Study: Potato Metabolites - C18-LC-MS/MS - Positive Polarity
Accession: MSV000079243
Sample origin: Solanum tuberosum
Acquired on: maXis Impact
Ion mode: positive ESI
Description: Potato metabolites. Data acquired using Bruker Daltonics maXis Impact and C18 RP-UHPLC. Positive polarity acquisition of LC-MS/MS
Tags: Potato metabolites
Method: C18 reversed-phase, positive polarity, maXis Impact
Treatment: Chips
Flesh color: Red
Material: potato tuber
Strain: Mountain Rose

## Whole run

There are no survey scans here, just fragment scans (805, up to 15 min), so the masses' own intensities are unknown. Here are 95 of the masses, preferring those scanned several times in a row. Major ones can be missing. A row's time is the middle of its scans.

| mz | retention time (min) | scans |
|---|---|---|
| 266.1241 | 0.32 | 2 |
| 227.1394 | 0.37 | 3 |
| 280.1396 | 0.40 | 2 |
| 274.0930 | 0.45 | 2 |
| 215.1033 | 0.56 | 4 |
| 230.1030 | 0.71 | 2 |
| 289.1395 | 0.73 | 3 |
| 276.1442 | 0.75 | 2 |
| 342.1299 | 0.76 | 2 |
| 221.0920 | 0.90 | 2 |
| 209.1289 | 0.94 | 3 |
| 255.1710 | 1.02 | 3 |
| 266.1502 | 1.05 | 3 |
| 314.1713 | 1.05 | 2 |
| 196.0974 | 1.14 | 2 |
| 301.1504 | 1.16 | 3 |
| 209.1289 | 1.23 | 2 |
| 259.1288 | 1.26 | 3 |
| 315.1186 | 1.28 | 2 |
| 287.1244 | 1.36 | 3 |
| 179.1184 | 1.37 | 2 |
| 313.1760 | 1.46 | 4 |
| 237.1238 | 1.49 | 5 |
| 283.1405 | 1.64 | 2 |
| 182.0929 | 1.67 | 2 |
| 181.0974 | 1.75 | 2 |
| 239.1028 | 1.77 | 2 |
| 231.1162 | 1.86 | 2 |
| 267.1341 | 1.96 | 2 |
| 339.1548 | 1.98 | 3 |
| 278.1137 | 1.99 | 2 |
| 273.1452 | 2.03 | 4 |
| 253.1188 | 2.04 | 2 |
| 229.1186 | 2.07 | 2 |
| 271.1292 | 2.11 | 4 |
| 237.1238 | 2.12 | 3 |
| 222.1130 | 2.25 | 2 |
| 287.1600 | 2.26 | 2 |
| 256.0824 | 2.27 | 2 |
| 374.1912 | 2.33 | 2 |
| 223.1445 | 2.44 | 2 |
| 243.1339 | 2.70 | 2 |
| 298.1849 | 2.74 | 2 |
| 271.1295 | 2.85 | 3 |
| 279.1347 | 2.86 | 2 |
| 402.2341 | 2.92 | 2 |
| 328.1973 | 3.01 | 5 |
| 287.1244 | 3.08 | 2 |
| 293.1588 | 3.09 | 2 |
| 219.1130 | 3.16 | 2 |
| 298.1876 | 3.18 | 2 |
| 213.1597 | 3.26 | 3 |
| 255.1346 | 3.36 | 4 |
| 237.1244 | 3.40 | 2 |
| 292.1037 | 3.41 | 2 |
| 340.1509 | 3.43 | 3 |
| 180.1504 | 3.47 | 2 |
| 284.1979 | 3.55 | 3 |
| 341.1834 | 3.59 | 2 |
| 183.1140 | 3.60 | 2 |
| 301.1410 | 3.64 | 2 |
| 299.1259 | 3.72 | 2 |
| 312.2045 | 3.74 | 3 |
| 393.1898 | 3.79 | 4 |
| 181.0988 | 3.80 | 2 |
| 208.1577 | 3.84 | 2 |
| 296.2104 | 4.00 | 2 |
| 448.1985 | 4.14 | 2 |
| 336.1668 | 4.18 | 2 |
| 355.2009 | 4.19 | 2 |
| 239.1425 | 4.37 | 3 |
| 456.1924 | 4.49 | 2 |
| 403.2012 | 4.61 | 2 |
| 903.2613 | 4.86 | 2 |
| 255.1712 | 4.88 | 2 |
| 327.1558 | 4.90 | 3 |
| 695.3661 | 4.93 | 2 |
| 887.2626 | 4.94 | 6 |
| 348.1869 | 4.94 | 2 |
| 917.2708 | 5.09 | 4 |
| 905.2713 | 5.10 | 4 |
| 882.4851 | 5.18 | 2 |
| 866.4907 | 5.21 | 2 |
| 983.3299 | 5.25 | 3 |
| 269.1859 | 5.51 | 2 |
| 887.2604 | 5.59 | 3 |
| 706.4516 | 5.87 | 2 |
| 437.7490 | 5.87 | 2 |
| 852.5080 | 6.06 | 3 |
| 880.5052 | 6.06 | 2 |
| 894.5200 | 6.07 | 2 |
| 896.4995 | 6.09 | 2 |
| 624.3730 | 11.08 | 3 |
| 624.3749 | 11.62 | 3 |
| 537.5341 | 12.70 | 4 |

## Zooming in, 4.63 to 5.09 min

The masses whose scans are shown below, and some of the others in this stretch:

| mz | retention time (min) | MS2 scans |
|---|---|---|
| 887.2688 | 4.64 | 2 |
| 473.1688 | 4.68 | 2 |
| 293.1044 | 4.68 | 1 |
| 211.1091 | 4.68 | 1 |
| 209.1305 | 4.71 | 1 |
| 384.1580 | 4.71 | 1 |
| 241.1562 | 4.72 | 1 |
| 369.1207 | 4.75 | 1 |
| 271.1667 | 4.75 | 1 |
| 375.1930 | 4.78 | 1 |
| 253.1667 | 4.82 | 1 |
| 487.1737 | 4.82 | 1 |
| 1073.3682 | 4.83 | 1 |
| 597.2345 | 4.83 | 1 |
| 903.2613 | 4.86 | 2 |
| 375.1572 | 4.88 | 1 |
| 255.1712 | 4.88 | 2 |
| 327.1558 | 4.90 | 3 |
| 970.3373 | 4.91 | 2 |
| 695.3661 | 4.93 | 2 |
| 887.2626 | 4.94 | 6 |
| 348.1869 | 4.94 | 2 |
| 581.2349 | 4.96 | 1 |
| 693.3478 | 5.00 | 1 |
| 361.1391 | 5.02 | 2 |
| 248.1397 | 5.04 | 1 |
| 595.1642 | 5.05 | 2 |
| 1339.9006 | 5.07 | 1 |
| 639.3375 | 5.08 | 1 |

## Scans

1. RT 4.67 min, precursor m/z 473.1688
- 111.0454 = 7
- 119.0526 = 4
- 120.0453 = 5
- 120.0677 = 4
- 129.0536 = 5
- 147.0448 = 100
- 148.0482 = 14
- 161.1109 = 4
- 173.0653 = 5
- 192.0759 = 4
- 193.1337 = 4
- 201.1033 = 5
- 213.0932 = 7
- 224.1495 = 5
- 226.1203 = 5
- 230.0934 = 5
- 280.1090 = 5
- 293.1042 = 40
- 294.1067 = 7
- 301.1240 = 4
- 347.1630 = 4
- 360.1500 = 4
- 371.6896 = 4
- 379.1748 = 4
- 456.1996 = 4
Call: Ion formula probably C21H29O12+. A better scan would help confirm this. (p = 0.89).
Annotated peaks: 129.0536 C6H9O3+; 147.0448 C9H7O2+
Chance of each structure for C21H28O12 [M+H]+: CC1OC(O)C(OC2OC(CO)C(O)C(O)C2OC(=O)C=Cc2ccc(O)cc2)C(O)C1O 0.12; CC1OC(OC2C(O)C(O)OC(COC(=O)C=Cc3ccc(O)cc3)C2O)C(O)C(O)C1O 0.04; CC1OC(OCC2OC(OC(=O)C=Cc3ccc(O)cc3)C(O)C(O)C2O)C(O)C(O)C1O 0.03; none of these 0.81

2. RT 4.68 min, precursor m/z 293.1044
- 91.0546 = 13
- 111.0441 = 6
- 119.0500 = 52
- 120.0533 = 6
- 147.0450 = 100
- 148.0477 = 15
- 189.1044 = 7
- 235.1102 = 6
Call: Likely formula C15H16O6 ([M+H]+, ion C15H17O6+). A better scan would help confirm this. (p = 0.76).
Annotated peaks: 91.0546 C7H7+; 111.0441 C6H7O2+; 119.0500 C8H7O+; 147.0450 C9H7O2+

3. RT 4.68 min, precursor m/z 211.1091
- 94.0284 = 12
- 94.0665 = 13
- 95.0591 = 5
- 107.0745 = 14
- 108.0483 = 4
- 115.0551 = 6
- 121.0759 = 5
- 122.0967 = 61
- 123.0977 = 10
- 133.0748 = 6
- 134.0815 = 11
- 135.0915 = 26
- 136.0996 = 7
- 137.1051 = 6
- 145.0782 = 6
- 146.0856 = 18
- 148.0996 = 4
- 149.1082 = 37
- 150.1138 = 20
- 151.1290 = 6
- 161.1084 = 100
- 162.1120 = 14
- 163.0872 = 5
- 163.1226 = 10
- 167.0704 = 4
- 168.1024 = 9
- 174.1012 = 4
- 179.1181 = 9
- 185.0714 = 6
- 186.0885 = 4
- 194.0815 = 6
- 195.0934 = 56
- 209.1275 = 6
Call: Ion formula probably C10H15N2O3+.

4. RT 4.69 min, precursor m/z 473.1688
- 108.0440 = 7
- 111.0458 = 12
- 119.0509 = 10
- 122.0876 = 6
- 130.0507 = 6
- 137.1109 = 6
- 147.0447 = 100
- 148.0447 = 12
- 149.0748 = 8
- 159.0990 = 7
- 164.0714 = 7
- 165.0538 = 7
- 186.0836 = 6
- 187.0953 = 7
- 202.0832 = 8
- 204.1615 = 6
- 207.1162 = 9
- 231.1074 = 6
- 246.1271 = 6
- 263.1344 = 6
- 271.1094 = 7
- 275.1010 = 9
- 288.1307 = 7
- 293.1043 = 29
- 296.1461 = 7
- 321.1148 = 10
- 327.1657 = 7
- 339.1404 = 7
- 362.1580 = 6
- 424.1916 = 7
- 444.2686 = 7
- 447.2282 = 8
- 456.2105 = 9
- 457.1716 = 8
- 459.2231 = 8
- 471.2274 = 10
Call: The ion is C21H29O12+. A better scan would help confirm this. (p = 0.90).
Annotated peaks: 147.0447 C9H7O2+; 165.0538 C9H9O3+; 187.0953 C9H15O4+; 207.1162 C16H15+
Chance of each structure for C21H28O12 [M+H]+: CC1OC(O)C(OC2OC(CO)C(O)C(O)C2OC(=O)C=Cc2ccc(O)cc2)C(O)C1O 0.12; CC1OC(OC2C(O)C(O)OC(COC(=O)C=Cc3ccc(O)cc3)C2O)C(O)C(O)C1O 0.04; CC1OC(OCC2OC(OC(=O)C=Cc3ccc(O)cc3)C(O)C(O)C2O)C(O)C(O)C1O 0.03; none of these 0.81

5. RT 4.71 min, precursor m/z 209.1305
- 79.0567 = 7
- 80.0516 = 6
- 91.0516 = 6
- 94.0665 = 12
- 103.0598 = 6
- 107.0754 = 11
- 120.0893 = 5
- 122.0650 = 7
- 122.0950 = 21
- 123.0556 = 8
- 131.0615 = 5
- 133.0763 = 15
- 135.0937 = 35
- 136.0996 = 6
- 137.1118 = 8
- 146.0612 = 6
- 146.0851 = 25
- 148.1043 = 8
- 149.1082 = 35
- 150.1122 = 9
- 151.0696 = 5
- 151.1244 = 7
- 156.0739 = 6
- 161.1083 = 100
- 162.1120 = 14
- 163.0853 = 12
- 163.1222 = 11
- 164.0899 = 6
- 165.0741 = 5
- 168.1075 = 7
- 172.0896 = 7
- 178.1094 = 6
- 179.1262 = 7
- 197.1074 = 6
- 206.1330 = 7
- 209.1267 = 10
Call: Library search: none. Tentative formulas, best first: C9H22O3P+, score 0.37. Precursor loses C2H4O2 to 149.1082.

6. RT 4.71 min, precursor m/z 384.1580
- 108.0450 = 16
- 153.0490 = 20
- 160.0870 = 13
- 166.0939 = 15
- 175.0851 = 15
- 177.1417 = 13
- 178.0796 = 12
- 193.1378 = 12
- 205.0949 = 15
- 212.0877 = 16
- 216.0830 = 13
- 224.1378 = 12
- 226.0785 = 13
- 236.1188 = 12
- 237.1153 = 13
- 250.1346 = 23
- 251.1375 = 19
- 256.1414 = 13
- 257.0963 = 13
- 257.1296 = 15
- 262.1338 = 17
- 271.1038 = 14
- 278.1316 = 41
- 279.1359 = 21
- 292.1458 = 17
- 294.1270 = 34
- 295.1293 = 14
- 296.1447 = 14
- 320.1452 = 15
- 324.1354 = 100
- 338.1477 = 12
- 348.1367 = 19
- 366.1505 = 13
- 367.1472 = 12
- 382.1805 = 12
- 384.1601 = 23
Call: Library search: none. Tentative formulas, best first: C17H26N3O5S+, score 0.31. Precursor loses 2 H2O to 348.1367, C2H4O2 to 324.1354. Small ions: 108.0450 C6H6NO+.

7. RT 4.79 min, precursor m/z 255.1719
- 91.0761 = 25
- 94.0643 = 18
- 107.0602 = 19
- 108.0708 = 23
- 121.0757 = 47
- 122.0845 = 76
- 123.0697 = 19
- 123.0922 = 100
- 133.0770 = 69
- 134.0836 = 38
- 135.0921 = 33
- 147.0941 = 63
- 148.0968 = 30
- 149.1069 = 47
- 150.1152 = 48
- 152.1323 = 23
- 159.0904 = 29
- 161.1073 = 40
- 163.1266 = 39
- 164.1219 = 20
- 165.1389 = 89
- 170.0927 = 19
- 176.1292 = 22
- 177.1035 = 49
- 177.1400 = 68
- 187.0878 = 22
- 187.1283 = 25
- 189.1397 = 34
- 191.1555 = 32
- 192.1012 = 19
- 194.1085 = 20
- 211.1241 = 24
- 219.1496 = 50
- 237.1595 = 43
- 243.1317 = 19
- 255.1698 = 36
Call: Ion formula probably C13H23N2O3+. A better scan would help confirm this. (p = 0.69).
Annotated peaks: 91.0761 C4H11O2+; 94.0643 C6H8N+; 107.0602 C6H7N2+; 121.0757 C7H9N2+; 122.0845 C7H10N2+•; 123.0922 C7H11N2+; 133.0770 C8H9N2+; 134.0836 C8H10N2+•; 149.1069 C9H13N2+; 150.1152 C9H14N2+•; 159.0904 C10H11N2+; 161.1073 C10H13N2+; 165.1389 C10H17N2+ loss of C3H6O3; 176.1292 C8H18NO3+ loss of C5H5N; 189.1397 C12H17N2+; 191.1555 C12H19N2+ loss of CH2O2 + H2O; 192.1012 C11H14NO2+; 219.1496 C13H19N2O+ loss of 2 H2O; 237.1595 C13H21N2O2+ loss of H2O; 255.1698 C13H23N2O3+ (precursor)

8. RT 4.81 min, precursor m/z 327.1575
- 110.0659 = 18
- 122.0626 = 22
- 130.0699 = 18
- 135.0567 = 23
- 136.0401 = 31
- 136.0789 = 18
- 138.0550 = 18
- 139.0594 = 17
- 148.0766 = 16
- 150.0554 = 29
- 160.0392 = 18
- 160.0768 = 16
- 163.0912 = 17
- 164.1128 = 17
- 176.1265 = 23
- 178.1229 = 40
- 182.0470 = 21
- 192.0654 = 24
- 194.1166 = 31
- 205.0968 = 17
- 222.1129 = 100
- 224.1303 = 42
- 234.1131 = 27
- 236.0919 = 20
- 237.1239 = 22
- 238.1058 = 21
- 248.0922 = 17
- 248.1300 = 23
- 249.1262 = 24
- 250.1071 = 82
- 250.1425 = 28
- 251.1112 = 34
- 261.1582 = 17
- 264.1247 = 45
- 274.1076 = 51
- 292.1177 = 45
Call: Ion formula probably C15H23N2O6+. A better scan would help confirm this. (p = 0.67).
Annotated peaks: 136.0401 C7H6NO2+; 138.0550 C7H8NO2+; 139.0594 C4H11O5+; 148.0766 C9H10NO+; 150.0554 C8H8NO2+; 160.0392 C9H6NO2+; 160.0768 C10H10NO+; 178.1229 C11H16NO+; 192.0654 C10H10NO3+; 194.1166 C11H16NO2+; 205.0968 C11H13N2O2+; 222.1129 C12H16NO3+; 234.1131 C13H16NO3+ loss of C2H7NO3; 236.0919 C12H14NO4+ loss of C3H9NO2; 237.1239 C12H17N2O3+ loss of C3H6O3; 238.1058 C12H16NO4+ loss of C3H7NO2; 248.0922 C13H14NO4+; 250.1071 C13H16NO4+ loss of C2H7NO2; 250.1425 C14H20NO3+ loss of CH3NO3; 264.1247 C14H18NO4+ loss of CH5NO2; 274.1076 C15H16NO4+ loss of 2 H2O + NH3; 292.1177 C15H18NO5+ loss of H2O + NH3

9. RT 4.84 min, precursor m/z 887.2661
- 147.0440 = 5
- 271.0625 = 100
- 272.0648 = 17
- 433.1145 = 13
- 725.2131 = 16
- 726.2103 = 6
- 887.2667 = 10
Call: Ion formula probably C42H47O21+. A better scan would help confirm this.

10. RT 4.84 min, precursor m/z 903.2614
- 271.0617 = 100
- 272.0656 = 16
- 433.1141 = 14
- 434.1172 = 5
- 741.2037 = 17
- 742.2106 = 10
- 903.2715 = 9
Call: Likely formula C42H47O22 ([M]+, ion C42H47O22+). A better scan would help confirm this. (p = 0.85).
Annotated peaks: 271.0617 C15H11O5+; 433.1141 C21H21O10+; 741.2037 C36H37O17+
Chance of each structure: O=C(C=Cc1ccc(O)cc1)OCC1OC(Oc2cc3c(OC4OC(CO)C(O)C(O)C4O)cc(=O)cc-3oc2-c2ccc(O)cc2)C(OC2OC(CO)C(O)C(O)C2O)C(O)C1O as [M+H]+ 0.05; O=C(C=Cc1ccc(O)cc1)OCC1OC(OC2C(Oc3cc4c(OC5OC(CO)C(O)C(O)C5O)cc(O)cc4[o+]c3-c3ccc(O)cc3)OC(CO)C(O)C2O)C(O)C(O)C1O as [M]+ 0.05; none of these 0.90

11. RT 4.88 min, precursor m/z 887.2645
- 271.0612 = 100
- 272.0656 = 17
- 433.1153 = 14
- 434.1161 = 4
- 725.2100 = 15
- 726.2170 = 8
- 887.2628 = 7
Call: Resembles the [M]+ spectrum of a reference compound (COc1cc(-c2[o+]c3cccc(OC4OC(CO)C(O)C(O)C4O)c3cc2OC2OC(COC3OC(C)C(OC(=O)C=Cc4ccc(O)cc4)C(O)C3O)C(O)C(O)C2O)cc(O)c1O, m/z 917.2710); the precursor differs by -CH2O. 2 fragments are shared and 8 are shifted. That gives C42H47O21+.
Annotated peaks: 271.0612 C15H11O5+; 725.2100 C36H37O16+; 887.2628 C42H47O21+ (precursor)

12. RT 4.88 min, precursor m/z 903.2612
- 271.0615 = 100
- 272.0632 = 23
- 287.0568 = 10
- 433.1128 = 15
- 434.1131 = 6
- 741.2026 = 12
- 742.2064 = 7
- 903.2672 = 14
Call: Likely formula C42H47O22 ([M]+, ion C42H47O22+). (p = 0.87). Likely class: Flavonoids.
Annotated peaks: 271.0615 C15H11O5+; 287.0568 C15H11O6+; 433.1128 C21H21O10+; 741.2026 C36H37O17+
Chance of each structure: O=C(C=Cc1ccc(O)cc1)OCC1OC(Oc2cc3c(OC4OC(CO)C(O)C(O)C4O)cc(=O)cc-3oc2-c2ccc(O)cc2)C(OC2OC(CO)C(O)C(O)C2O)C(O)C1O as [M+H]+ 0.05; O=C(C=Cc1ccc(O)cc1)OCC1OC(OC2C(Oc3cc4c(OC5OC(CO)C(O)C(O)C5O)cc(O)cc4[o+]c3-c3ccc(O)cc3)OC(CO)C(O)C2O)C(O)C(O)C1O as [M]+ 0.05; none of these 0.90

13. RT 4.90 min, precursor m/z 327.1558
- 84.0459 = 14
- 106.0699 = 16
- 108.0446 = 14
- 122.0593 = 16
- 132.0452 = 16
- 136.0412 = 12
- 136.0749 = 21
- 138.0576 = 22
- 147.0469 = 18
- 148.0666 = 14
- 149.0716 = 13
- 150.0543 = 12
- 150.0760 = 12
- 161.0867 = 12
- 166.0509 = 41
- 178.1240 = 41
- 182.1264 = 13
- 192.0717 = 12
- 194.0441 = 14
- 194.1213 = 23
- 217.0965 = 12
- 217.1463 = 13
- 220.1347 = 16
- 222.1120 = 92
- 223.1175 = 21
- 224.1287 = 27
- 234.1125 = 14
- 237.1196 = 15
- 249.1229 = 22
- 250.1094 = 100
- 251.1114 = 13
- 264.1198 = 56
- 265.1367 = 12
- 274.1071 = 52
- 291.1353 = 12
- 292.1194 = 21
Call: Likely formula C15H22N2O6 ([M+H]+, ion C15H23N2O6+). (p = 0.72).
Annotated peaks: 108.0446 C6H6NO+; 122.0593 C7H8NO+; 132.0452 C8H6NO+; 136.0749 C8H10NO+; 149.0716 C8H9N2O+; 150.0543 C8H8NO2+; 150.0760 C5H12NO4+; 166.0509 C8H8NO3+; 194.0441 C9H8NO4+; 217.0965 C12H13N2O2+; 217.1463 C14H19NO+•; 220.1347 C13H18NO2+; 222.1120 C12H16NO3+; 224.1287 C12H18NO3+; 234.1125 C13H16NO3+ loss of C2H7NO3; 249.1229 C13H17N2O3+ loss of C2H6O3; 274.1071 C15H16NO4+ loss of 2 H2O + NH3; 291.1353 C15H19N2O4+ loss of 2 H2O; 292.1194 C15H18NO5+ loss of H2O + NH3

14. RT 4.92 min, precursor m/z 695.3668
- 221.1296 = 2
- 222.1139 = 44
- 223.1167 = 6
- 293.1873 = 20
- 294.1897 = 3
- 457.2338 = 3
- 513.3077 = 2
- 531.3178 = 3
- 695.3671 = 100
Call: Likely formula C37H50N4O9 ([M+H]+, ion C37H51N4O9+). (p = 0.99). Likely class: Phenols.
Annotated peaks: 221.1296 C12H17N2O2+; 222.1139 C12H16NO3+; 293.1873 C16H25N2O3+; 695.3671 C37H51N4O9+ (precursor)
Chance of each structure for C37H50N4O9 [M+H]+: NCCCN(CCCCN(CCCNC(=O)CCc1ccc(O)c(O)c1)C(=O)CCc1ccc(O)c(O)c1)C(=O)CCc1ccc(O)c(O)c1 0.19; O=C(CCc1ccc(O)c(O)c1)NCCCNCCCCN(CCCNC(=O)CCc1ccc(O)c(O)c1)C(=O)CCc1ccc(O)c(O)c1 (in silico) 0.19; none of these 0.62

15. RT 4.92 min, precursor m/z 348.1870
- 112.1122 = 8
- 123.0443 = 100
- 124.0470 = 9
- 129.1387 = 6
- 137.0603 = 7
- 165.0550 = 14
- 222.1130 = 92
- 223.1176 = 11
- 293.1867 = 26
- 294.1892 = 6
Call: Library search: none. No confident formula. Small ions: 129.1387 C7H17N2+, 112.1122 C7H14N+.

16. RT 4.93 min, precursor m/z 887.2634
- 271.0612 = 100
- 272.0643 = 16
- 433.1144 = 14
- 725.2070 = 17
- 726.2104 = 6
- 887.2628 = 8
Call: Likely formula C42H47O21 ([M]+, ion C42H47O21+). (p = 0.92).
Annotated peaks: 271.0612 C15H11O5+; 433.1144 C21H21O10+; 725.2070 C36H37O16+; 887.2628 C42H47O21+ (precursor)
Chance of each structure for C42H47O21 [M]+: Pelargonidin 3-(4'''-p-coumarylrutinoside)-5-glucoside, CC1OC(OCC2OC(Oc3cc4c(OC5OC(CO)C(O)C(O)C5O)cc(O)cc4[o+]c3-c3ccc(O)cc3)C(O)C(O)C2O)C(O)C(O)C1OC(=O)C=Cc1ccc(O)cc1 0.46; none of these 0.54

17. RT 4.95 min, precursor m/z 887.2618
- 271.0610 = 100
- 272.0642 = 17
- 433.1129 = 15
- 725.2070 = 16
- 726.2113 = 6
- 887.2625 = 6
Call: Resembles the [M]+ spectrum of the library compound (COc1cc(-c2[o+]c3cccc(OC4OC(CO)C(O)C(O)C4O)c3cc2OC2OC(COC3OC(C)C(OC(=O)C=Cc4ccc(O)cc4)C(O)C3O)C(O)C(O)C2O)cc(O)c1O, m/z 917.2710); the precursor differs by -CH2O. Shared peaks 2, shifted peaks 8. Ion formula C42H47O21+.
Annotated peaks: 271.0610 C15H11O5+; 433.1129 C21H21O10+; 725.2070 C36H37O16+; 887.2625 C42H47O21+ (precursor)

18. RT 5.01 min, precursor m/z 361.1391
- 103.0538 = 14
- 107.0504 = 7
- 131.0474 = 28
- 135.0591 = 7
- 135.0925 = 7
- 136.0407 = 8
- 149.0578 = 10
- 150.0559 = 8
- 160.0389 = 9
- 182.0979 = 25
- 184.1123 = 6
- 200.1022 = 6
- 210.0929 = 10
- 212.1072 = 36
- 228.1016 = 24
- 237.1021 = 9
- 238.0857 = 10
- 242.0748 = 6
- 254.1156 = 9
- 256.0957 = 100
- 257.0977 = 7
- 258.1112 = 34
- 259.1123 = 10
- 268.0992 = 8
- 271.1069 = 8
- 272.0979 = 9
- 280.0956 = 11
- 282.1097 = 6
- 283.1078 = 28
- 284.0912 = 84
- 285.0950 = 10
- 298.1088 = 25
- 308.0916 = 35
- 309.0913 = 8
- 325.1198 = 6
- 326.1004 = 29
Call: Likely formula C18H20N2O6 ([M+H]+, ion C18H21N2O6+). (p = 0.87).
Annotated peaks: 103.0538 C8H7+; 150.0559 C8H8NO2+; 160.0389 C9H6NO2+; 184.1123 C13H14N+; 212.1072 C14H14NO+; 228.1016 C14H14NO2+; 237.1021 C15H13N2O+; 238.0857 C15H12NO2+; 254.1156 C16H16NO2+; 256.0957 C15H14NO3+; 258.1112 C15H16NO3+; 271.1069 C15H15N2O3+ loss of C3H6O3; 280.0956 C17H14NO3+; 283.1078 C16H15N2O3+ loss of C2H6O3; 284.0912 C16H14NO4+ loss of C2H7NO2; 298.1088 C17H16NO4+ loss of CH5NO2; 308.0916 C18H14NO4+ loss of 2 H2O + NH3; 325.1198 C18H17N2O4+ loss of 2 H2O; 326.1004 C18H16NO5+ loss of H2O + NH3

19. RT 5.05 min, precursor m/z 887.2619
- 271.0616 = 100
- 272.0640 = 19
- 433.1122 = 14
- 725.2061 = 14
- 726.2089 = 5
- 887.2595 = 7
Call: Likely formula C42H47O21 ([M]+, ion C42H47O21+). (p = 0.92).
Annotated peaks: 271.0616 C15H11O5+; 433.1122 C21H21O10+; 725.2061 C36H37O16+; 887.2595 C42H47O21+ (precursor)
Chance of each structure for C42H47O21 [M]+: Pelargonidin 3-(4'''-p-coumarylrutinoside)-5-glucoside, CC1OC(OCC2OC(Oc3cc4c(OC5OC(CO)C(O)C(O)C5O)cc(O)cc4[o+]c3-c3ccc(O)cc3)C(O)C(O)C2O)C(O)C(O)C1OC(=O)C=Cc1ccc(O)cc1 0.46; none of these 0.54

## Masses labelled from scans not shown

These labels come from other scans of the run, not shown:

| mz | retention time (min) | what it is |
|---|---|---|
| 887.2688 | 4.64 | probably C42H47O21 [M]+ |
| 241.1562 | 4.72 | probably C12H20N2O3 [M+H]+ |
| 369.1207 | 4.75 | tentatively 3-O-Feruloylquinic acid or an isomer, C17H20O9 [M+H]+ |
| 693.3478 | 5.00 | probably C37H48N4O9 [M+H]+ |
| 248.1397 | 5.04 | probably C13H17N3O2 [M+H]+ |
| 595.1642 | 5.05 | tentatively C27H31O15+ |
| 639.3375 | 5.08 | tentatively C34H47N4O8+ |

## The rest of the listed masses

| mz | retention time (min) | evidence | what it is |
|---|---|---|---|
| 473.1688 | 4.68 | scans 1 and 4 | tentatively C21H29O12+ |
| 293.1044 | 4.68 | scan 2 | probably C15H16O6 [M+H]+ |
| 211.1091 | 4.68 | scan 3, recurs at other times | tentatively C10H15N2O3+ (perhaps background, or a peak's tail) |
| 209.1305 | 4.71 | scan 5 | unlabelled |
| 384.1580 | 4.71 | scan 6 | unlabelled |
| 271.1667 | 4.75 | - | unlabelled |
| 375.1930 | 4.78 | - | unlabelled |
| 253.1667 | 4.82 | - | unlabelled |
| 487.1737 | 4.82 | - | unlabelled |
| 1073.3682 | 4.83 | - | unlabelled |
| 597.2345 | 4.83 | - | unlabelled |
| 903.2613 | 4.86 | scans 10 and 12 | probably C42H47O22 [M]+ |
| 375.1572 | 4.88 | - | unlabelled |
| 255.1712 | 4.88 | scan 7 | tentatively C13H23N2O3+ |
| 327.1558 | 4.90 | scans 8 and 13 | probably C15H22N2O6 [M+H]+ |
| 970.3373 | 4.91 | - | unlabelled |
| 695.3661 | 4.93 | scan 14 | probably C37H50N4O9 [M+H]+ |
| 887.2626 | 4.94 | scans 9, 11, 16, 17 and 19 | probably C42H47O21 [M]+ |
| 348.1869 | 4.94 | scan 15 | unlabelled |
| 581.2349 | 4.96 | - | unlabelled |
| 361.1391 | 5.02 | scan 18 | probably C18H20N2O6 [M+H]+ |
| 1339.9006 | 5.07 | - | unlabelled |